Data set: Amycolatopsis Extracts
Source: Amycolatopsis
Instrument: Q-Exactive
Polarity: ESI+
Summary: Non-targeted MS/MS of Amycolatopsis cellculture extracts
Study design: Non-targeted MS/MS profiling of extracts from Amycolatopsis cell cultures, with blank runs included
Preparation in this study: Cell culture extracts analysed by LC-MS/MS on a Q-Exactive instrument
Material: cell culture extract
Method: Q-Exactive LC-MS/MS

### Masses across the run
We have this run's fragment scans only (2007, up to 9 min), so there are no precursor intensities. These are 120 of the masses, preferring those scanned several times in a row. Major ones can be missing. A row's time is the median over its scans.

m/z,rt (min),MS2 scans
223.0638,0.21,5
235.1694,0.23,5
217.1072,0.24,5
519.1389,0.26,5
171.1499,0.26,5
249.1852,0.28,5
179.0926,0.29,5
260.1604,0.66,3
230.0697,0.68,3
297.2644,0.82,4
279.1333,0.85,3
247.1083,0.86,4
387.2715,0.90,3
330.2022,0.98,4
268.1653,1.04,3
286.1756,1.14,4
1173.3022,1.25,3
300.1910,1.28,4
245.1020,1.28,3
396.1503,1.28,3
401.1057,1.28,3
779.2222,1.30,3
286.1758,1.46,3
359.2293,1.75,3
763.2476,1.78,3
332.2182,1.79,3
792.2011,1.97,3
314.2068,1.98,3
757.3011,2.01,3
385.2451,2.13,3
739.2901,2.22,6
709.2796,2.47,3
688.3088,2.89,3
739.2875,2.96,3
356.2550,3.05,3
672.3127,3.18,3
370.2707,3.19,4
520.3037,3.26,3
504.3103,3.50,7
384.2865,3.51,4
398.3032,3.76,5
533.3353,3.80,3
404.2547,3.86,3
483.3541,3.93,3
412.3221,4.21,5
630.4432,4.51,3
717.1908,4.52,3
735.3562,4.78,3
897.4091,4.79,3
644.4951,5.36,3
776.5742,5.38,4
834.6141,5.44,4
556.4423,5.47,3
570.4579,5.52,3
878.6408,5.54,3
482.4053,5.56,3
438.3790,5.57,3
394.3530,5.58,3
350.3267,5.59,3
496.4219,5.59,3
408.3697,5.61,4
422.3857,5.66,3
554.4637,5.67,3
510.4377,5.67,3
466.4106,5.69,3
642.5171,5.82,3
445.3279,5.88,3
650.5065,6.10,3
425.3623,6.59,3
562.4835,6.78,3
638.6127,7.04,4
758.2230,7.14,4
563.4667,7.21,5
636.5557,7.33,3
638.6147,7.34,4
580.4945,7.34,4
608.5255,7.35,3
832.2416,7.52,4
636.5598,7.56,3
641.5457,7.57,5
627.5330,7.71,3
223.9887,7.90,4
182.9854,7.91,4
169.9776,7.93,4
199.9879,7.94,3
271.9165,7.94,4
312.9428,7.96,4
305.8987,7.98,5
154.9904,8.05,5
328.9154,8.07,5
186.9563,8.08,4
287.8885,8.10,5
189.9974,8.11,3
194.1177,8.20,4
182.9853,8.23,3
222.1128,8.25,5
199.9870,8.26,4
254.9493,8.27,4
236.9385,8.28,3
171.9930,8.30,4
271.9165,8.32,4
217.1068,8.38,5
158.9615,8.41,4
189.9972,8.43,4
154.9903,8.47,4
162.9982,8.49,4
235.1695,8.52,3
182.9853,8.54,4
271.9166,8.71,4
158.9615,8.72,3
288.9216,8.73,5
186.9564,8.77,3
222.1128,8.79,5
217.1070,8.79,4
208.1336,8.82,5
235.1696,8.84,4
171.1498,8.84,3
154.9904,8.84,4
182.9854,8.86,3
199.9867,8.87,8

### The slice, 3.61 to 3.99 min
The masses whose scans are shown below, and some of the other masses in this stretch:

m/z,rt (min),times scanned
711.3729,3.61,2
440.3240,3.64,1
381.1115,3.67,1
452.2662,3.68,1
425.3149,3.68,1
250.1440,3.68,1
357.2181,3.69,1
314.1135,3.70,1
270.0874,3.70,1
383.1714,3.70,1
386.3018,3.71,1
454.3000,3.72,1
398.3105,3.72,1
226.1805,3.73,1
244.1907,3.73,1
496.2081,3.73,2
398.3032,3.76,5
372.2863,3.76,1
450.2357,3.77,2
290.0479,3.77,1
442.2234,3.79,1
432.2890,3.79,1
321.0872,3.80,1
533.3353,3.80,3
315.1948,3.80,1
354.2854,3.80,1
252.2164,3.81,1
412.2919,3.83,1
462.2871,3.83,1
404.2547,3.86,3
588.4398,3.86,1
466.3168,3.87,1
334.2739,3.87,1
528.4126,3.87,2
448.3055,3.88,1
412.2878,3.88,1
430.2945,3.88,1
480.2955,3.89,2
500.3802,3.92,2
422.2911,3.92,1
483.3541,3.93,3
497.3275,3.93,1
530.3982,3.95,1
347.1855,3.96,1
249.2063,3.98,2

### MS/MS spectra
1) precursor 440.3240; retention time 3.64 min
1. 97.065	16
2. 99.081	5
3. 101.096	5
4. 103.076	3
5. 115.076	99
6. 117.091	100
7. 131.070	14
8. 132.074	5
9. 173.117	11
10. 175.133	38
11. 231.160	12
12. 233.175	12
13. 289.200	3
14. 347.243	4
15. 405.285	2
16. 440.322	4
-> C21H46NO8+; most likely C21H42O8 as [M+NH4]+. No structure assigned. Class: Organooxygen compounds.
Chance of each structure for C21H42O8 [M+NH4]+:
  0.13 CC(O)COC(C)COC(C)COC(C)COC(C)COC(C)COCC1CO1 (in silico)
  0.87 not listed
Peaks:
  440.322 C21H46NO8+ precursor
  233.175 C12H25O4+
  231.160 C12H23O4+
  175.133 C9H19O3+
  173.117 C9H17O3+
  131.070 C6H11O3+
  117.091 C6H13O2+
  115.076 C6H11O2+
  101.096 C6H13O+
  99.081 C6H11O+
  97.065 C6H9O+

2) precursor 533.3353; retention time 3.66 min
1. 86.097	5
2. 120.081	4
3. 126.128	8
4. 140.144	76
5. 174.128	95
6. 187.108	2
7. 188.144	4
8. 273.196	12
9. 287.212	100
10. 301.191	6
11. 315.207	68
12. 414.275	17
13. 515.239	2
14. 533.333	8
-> Fragments with one fitting formula: 174.128 C12H16N+, 140.144 C9H18N+, 126.128 C8H16N+, 86.097 C5H12N+. Tentative formulas, best first: C26H50N2O7P+, score 0.22. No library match.

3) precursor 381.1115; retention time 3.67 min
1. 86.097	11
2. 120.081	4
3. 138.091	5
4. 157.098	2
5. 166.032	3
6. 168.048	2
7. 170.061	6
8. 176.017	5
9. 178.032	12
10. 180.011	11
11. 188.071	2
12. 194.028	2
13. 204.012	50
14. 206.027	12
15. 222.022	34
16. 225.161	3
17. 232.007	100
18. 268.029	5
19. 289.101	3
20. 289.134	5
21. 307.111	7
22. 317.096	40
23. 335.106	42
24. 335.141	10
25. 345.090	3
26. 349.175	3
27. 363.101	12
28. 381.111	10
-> C17H21N2O6S+; most likely C17H20N2O6S as [M+H]+. No structure assigned.
Peaks:
  381.111 C17H21N2O6S+ precursor
  363.101 C17H19N2O5S+ (H2O lost)
  335.106 C16H19N2O4S+ (CH2O2 lost)
  317.096 C16H17N2O3S+ (CH2O2 + H2O lost)
  307.111 C15H19N2O3S+ (C2H2O3 lost)
  268.029 C11H10NO5S+ (C6H11NO lost)
  232.007 C11H6NO3S+ (C6H15NO3 lost)
  222.022 C10H8NO3S+ (C7H13NO3 lost)
  206.027 C10H8NO2S+ (C7H13NO4 lost)
  204.012 C10H6NO2S+ (C7H15NO4 lost)
  180.011 C8H6NO2S+
  178.032 C9H8NOS+
  176.017 C9H6NOS+
  170.061 C11H8NO+
  138.091 C8H12NO+
  86.097 C5H12N+

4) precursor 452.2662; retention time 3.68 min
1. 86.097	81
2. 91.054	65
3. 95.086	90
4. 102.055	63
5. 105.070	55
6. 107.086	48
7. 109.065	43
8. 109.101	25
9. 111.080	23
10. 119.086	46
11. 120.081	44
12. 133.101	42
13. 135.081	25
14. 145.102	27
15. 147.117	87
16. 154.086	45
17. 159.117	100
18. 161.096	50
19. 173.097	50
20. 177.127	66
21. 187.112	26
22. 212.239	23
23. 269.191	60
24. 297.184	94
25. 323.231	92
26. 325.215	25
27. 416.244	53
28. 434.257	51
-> Losses from the precursor: H2O to 434.257, 2 H2O to 416.244. Fragments with one fitting formula: 159.117 C12H15+, 147.117 C11H15+, 145.102 C11H13+, 133.101 C10H13+, 120.081 C8H10N+, 119.086 C9H11+, 109.101 C8H13+, 109.065 C7H9O+, 107.086 C8H11+, 105.070 C8H9+, 102.055 C4H8NO2+, 95.086 C7H11+, 91.054 C7H7+, 86.097 C5H12N+. No formula scored well. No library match.

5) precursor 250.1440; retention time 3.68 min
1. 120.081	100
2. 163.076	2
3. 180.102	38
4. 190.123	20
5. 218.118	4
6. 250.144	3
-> The ion is C14H20NO3+.
Peaks:
  250.144 C14H20NO3+ precursor
  218.118 C13H16NO2+ (CH4O lost)
  190.123 C12H16NO+ (C2H4O2 lost)
  180.102 C10H14NO2+ (C4H6O lost)
  120.081 C8H10N+ (C6H10O3 lost)

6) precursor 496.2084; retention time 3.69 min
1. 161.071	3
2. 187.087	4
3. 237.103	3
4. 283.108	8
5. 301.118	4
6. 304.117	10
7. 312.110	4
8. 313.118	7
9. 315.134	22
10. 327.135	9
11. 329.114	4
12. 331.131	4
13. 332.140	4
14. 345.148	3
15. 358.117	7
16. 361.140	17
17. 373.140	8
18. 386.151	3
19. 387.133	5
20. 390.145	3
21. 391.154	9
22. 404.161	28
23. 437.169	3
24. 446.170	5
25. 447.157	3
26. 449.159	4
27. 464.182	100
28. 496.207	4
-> C26H30N3O7+; most likely C26H29N3O7 as [M+H]+. No structure assigned.
Peaks:
  496.207 C26H30N3O7+ precursor
  464.182 C25H26N3O6+ (CH4O lost)
  446.170 C25H24N3O5+
  404.161 C23H22N3O4+ (C3H8O3 lost)
  391.154 C24H23O5+ (C2H7N3O2 lost)
  387.133 C23H19N2O4+
  373.140 C19H21N2O6+ (C7H9NO lost)
  361.140 C18H21N2O6+ (C8H9NO lost)
  331.131 C17H19N2O5+ (C9H11NO2 lost)
  327.135 C18H19N2O4+ (C8H11NO3 lost)
  315.134 C17H19N2O4+ (C9H11NO3 lost)
  313.118 C17H17N2O4+ (C9H13NO3 lost)
  304.117 C16H18NO5+ (C10H12N2O2 lost)
  301.118 C16H17N2O4+ (C10H13NO3 lost)
  283.108 C16H15N2O3+
  187.087 C11H11N2O+

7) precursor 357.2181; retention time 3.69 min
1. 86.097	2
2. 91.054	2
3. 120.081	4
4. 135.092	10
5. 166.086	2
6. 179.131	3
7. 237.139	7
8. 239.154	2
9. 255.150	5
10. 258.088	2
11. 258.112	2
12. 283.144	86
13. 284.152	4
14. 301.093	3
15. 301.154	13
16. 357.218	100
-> C21H29N2O3+; most likely C21H28N2O3 as [M+H]+. No structure assigned.
Peaks:
  357.218 C21H29N2O3+ precursor
  301.154 C17H21N2O3+ (C4H8 lost)
  283.144 C17H19N2O2+ (C4H10O lost)
  255.150 C16H19N2O+ (C5H10O2 lost)
  237.139 C16H17N2+ (C5H12O3 lost)
  135.092 C8H11N2+
  120.081 C8H10N+

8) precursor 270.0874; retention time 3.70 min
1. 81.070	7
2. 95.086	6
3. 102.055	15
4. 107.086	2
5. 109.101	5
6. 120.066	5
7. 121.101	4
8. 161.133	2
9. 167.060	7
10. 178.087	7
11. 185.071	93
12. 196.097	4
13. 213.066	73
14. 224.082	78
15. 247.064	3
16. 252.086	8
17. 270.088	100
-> C14H12N3O3+; most likely C14H11N3O3 as [M+H]+. No structure assigned.
Chance of each structure for C14H11N3O3 [M+H]+:
  0.13 O=C(O)CNC(=O)c1nccc2c1[nH]c1ccccc12 (in silico)
  0.07 O=C(O)CNC(=O)c1cc2c(cn1)[nH]c1ccccc12 (in silico)
  0.80 not listed
Peaks:
  270.088 C14H12N3O3+ precursor
  224.082 C13H10N3O+ (CH2O2 lost)
  213.066 C12H9N2O2+ (C2H3NO lost)
  185.071 C11H9N2O+ (C3H3NO2 lost)
  167.060 C11H7N2+ (C3H5NO3 lost)

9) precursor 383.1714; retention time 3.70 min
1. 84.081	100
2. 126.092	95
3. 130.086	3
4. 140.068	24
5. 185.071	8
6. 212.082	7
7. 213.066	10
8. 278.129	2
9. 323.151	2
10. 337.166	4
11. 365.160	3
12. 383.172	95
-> C20H23N4O4+; most likely C20H22N4O4 as [M+H]+. No structure assigned.
Peaks:
  383.172 C20H23N4O4+ precursor
  213.066 C12H9N2O2+ (C8H14N2O2 lost)
  212.082 C12H10N3O+ (C8H13NO3 lost)
  185.071 C11H9N2O+ (C9H14N2O3 lost)
  126.092 C7H12NO+
  84.081 C5H10N+

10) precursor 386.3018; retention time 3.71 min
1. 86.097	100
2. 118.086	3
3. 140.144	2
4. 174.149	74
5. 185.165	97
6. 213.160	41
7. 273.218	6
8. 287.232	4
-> C20H40N3O4+; most likely C20H39N3O4 as [M+H]+. No structure assigned.
Peaks:
  273.218 C14H29N2O3+ (C6H11NO lost)
  213.160 C11H21N2O2+ (C9H19NO2 lost)
  185.165 C10H21N2O+
  174.149 C9H20NO2+
  86.097 C5H12N+

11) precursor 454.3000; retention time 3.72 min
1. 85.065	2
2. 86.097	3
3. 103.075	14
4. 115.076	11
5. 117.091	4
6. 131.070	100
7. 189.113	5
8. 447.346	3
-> Tentative composition C21H44NO9+.
Peaks:
  189.113 C9H17O4+
  131.070 C6H11O3+
  117.091 C6H13O2+
  115.076 C6H11O2+
  103.075 C5H11O2+

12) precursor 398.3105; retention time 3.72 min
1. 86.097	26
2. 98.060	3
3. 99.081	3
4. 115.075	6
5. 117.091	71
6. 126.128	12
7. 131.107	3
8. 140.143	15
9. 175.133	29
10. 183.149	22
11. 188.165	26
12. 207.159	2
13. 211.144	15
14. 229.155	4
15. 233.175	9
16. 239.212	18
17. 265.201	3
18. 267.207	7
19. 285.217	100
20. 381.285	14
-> Losses from the precursor: NH3 to 381.285. Fragments with one fitting formula: 140.143 C9H18N+, 126.128 C8H16N+, 86.097 C5H12N+. No formula scored well. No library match.

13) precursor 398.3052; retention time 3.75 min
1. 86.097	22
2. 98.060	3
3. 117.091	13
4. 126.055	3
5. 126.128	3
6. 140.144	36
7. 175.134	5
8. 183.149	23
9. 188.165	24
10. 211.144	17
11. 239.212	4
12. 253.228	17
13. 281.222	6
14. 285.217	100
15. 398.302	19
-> C21H40N3O4+; most likely C21H39N3O4 as [M+H]+. No structure assigned.
Peaks:
  398.302 C21H40N3O4+ precursor
  285.217 C15H29N2O3+ (C6H11NO lost)
  281.222 C16H29N2O2+ (C5H11NO2 lost)
  253.228 C15H29N2O+ (C6H11NO3 lost)
  239.212 C14H27N2O+ (C7H13NO3 lost)
  211.144 C11H19N2O2+ (C10H21NO2 lost)
  188.165 C10H22NO2+
  183.149 C10H19N2O+
  175.134 C9H19O3+
  140.144 C9H18N+
  117.091 C6H13O2+
  86.097 C5H12N+

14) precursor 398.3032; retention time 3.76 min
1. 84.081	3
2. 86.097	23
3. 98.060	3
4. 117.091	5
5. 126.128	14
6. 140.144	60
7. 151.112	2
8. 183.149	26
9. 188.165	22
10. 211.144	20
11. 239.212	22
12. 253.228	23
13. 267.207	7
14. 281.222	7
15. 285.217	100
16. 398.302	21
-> C21H40N3O4+; most likely C21H39N3O4 as [M+H]+. No structure assigned.
Peaks:
  398.302 C21H40N3O4+ precursor
  285.217 C15H29N2O3+ (C6H11NO lost)
  281.222 C16H29N2O2+ (C5H11NO2 lost)
  267.207 C15H27N2O2+ (C6H13NO2 lost)
  253.228 C15H29N2O+ (C6H11NO3 lost)
  239.212 C14H27N2O+ (C7H13NO3 lost)
  211.144 C11H19N2O2+ (C10H21NO2 lost)
  188.165 C10H22NO2+
  183.149 C10H19N2O+
  140.144 C9H18N+
  126.128 C8H16N+
  117.091 C6H13O2+
  86.097 C5H12N+

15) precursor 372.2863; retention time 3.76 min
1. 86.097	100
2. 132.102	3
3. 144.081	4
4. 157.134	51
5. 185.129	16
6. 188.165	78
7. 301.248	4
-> C19H38N3O4+; most likely C19H37N3O4 as [M+H]+. No structure assigned.
Peaks:
  188.165 C10H22NO2+ (C9H16N2O2 lost)
  185.129 C9H17N2O2+ (C10H21NO2 lost)
  157.134 C8H17N2O+
  144.081 C10H10N+
  86.097 C5H12N+

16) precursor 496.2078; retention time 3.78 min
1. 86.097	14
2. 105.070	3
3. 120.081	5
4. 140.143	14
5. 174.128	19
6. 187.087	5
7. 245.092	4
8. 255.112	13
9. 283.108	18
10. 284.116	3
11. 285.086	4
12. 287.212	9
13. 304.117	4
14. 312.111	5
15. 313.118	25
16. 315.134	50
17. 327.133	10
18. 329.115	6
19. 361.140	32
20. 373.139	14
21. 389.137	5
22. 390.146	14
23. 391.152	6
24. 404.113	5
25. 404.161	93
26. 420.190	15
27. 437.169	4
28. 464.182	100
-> C26H30N3O7+; most likely C26H29N3O7 as [M+H]+. No structure assigned.
Peaks:
  464.182 C25H26N3O6+ (CH4O lost)
  420.190 C24H26N3O4+ (C2H4O3 lost)
  404.161 C23H22N3O4+ (C3H8O3 lost)
  404.113 C23H18NO6+
  390.146 C22H20N3O4+ (C4H10O3 lost)
  373.139 C19H21N2O6+ (C7H9NO lost)
  361.140 C18H21N2O6+ (C8H9NO lost)
  329.115 C17H17N2O5+ (C9H13NO2 lost)
  327.133 C18H19N2O4+ (C8H11NO3 lost)
  315.134 C17H19N2O4+ (C9H11NO3 lost)
  313.118 C17H17N2O4+ (C9H13NO3 lost)
  304.117 C16H18NO5+ (C10H12N2O2 lost)
  285.086 C15H13N2O4+
  283.108 C16H15N2O3+
  255.112 C15H15N2O2+
  245.092 C13H13N2O3+
  187.087 C11H11N2O+
  174.128 C12H16N+
  140.143 C9H18N+
  120.081 C8H10N+
  86.097 C5H12N+

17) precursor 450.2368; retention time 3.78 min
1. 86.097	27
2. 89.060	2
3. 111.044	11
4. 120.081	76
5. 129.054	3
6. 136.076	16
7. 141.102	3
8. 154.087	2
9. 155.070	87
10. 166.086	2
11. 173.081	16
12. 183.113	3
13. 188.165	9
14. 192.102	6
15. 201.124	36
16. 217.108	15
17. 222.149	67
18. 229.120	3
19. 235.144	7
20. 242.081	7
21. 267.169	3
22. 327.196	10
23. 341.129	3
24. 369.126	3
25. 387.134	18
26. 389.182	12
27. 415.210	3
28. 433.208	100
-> The ion is C20H36NO10+. A better scan would help confirm this.
Peaks:
  433.208 C20H33O10+ (NH3 lost)
  389.182 C18H29O9+ (C2H7NO lost)
  242.081 C14H12NO3+
  222.149 C13H20NO2+
  217.108 C10H17O5+
  192.102 C11H14NO2+
  188.165 C10H22NO2+
  173.081 C8H13O4+
  155.070 C8H11O3+
  111.044 C6H7O2+

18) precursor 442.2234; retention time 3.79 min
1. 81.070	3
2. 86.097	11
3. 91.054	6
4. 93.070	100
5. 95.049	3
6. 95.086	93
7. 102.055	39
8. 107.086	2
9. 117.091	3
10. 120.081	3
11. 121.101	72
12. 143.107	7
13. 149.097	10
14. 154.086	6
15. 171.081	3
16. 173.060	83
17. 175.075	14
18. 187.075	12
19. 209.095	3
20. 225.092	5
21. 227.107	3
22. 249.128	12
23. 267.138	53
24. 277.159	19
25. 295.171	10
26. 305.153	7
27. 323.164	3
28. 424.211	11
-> Tentative composition C25H32NO6+.
Peaks:
  424.211 C25H30NO5+ (H2O lost)
  305.153 C21H21O2+ (C4H11NO4 lost)
  295.171 C20H23O2+ (C5H9NO4 lost)
  277.159 C20H21O+ (C5H11NO5 lost)
  267.138 C18H19O2+ (C7H13NO4 lost)
  249.128 C18H17O+ (C7H15NO5 lost)
  225.092 C15H13O2+
  187.075 C12H11O2+
  175.075 C11H11O2+
  173.060 C11H9O2+
  154.086 C8H12NO2+
  149.097 C10H13O+
  143.107 C8H15O2+
  121.101 C9H13+
  102.055 C4H8NO2+
  95.086 C7H11+
  93.070 C7H9+
  91.054 C7H7+
  86.097 C5H12N+

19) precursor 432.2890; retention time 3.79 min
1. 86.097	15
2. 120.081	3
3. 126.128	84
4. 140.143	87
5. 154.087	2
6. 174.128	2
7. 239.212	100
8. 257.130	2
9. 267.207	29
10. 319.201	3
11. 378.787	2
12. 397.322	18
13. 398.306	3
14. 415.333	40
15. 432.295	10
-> The ion is C24H38N3O4+.
Chance of each structure for C24H37N3O4 [M+H]+:
  0.11 CC(C)CC1NC(C(C)C)N(C(C(=O)NC(Cc2ccccc2)C(=O)O)C(C)C)C1=O (in silico)
  0.89 not listed
Peaks:
  267.207 C15H27N2O2+ (C9H11NO2 lost)
  239.212 C14H27N2O+ (C10H11NO3 lost)
  140.143 C9H18N+
  126.128 C8H16N+
  86.097 C5H12N+

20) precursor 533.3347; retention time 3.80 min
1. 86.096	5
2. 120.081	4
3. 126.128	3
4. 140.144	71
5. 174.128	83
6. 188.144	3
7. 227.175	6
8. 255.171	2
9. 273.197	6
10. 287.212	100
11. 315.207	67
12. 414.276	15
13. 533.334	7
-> Fragments with one fitting formula: 174.128 C12H16N+, 140.144 C9H18N+. Tentative formulas, best first: C26H50N2O7P+, score 0.16. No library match.

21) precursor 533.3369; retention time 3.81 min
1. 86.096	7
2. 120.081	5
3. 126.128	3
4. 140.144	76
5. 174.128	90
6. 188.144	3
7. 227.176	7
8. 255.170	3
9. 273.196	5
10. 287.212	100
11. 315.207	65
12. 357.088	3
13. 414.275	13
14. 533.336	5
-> Fragments with one fitting formula: 174.128 C12H16N+, 140.144 C9H18N+, 120.081 C8H10N+, 86.096 C5H12N+. Tentative formulas, best first: C33H45N2O4+, score 0.49. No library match.

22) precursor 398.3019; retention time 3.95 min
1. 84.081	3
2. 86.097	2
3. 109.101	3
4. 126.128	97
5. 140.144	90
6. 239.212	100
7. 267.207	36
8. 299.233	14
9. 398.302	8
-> Tentative composition C21H40N3O4+.
Peaks:
  398.302 C21H40N3O4+ precursor
  299.233 C16H31N2O3+ (C5H9NO lost)
  267.207 C15H27N2O2+ (C6H13NO2 lost)
  239.212 C14H27N2O+ (C7H13NO3 lost)
  140.144 C9H18N+
  126.128 C8H16N+

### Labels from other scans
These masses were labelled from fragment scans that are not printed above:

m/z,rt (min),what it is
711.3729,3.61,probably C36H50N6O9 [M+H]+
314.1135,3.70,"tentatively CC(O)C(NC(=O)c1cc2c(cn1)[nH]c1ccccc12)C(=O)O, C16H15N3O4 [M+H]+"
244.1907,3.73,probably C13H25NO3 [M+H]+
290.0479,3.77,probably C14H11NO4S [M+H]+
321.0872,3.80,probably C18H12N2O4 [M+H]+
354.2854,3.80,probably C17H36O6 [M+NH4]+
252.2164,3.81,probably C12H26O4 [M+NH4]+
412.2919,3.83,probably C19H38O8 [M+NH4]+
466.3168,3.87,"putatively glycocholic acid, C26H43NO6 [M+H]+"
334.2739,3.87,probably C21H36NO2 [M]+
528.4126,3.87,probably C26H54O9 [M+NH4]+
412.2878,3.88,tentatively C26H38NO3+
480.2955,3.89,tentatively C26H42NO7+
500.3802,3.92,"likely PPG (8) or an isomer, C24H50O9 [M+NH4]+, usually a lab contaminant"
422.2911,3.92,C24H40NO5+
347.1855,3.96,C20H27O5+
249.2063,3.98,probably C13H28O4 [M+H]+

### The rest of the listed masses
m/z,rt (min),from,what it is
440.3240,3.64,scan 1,probably C21H42O8 [M+NH4]+
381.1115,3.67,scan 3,probably C17H20N2O6S [M+H]+
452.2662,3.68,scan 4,unknown
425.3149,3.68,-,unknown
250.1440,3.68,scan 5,C14H20NO3+
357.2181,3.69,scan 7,probably C21H28N2O3 [M+H]+
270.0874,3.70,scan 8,probably C14H11N3O3 [M+H]+
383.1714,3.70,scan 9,probably C20H22N4O4 [M+H]+
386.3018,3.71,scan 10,probably C20H39N3O4 [M+H]+
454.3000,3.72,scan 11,tentatively C21H44NO9+
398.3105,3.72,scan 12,unknown
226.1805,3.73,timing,probably [M+H-H2O]+ of the molecule that gives 244.1907 (C13H25NO3)
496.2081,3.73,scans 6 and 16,probably C26H29N3O7 [M+H]+
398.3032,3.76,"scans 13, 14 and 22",probably C21H39N3O4 [M+H]+
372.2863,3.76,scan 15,probably C19H37N3O4 [M+H]+
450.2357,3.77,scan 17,probably C20H36NO10+
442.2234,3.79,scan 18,tentatively C25H32NO6+
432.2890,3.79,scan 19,C24H38N3O4+
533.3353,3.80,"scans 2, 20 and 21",unknown
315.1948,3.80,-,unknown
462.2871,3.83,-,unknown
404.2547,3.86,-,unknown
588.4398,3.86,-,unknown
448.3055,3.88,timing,probably [M+H-H2O]+ of the molecule that gives 466.3168 (putatively glycocholic acid)
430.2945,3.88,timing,probably [M+H-2H2O]+ of the molecule that gives 466.3168 (putatively glycocholic acid)
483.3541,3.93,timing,"probably [M+H]+ of the molecule that gives 500.3802 (likely PPG (8) or an isomer), usually a lab contaminant"
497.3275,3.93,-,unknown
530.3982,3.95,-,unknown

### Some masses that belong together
- At 3.73 min, 2 masses probably come from one molecule, C13H25NO3: 244.1907 [M+H]+ and 226.1805 [M+H-H2O]+.
- At 3.87 min, 3 masses probably come from one molecule, putatively glycocholic acid (C26H43NO6): 466.3168 [M+H]+, 448.3055 [M+H-H2O]+ and 430.2945 [M+H-2H2O]+.
- At 3.92 min, 2 masses probably come from one molecule, likely PPG (8) or an isomer (C24H50O9), usually a lab contaminant: 500.3802 [M+NH4]+ and 483.3541 [M+H]+.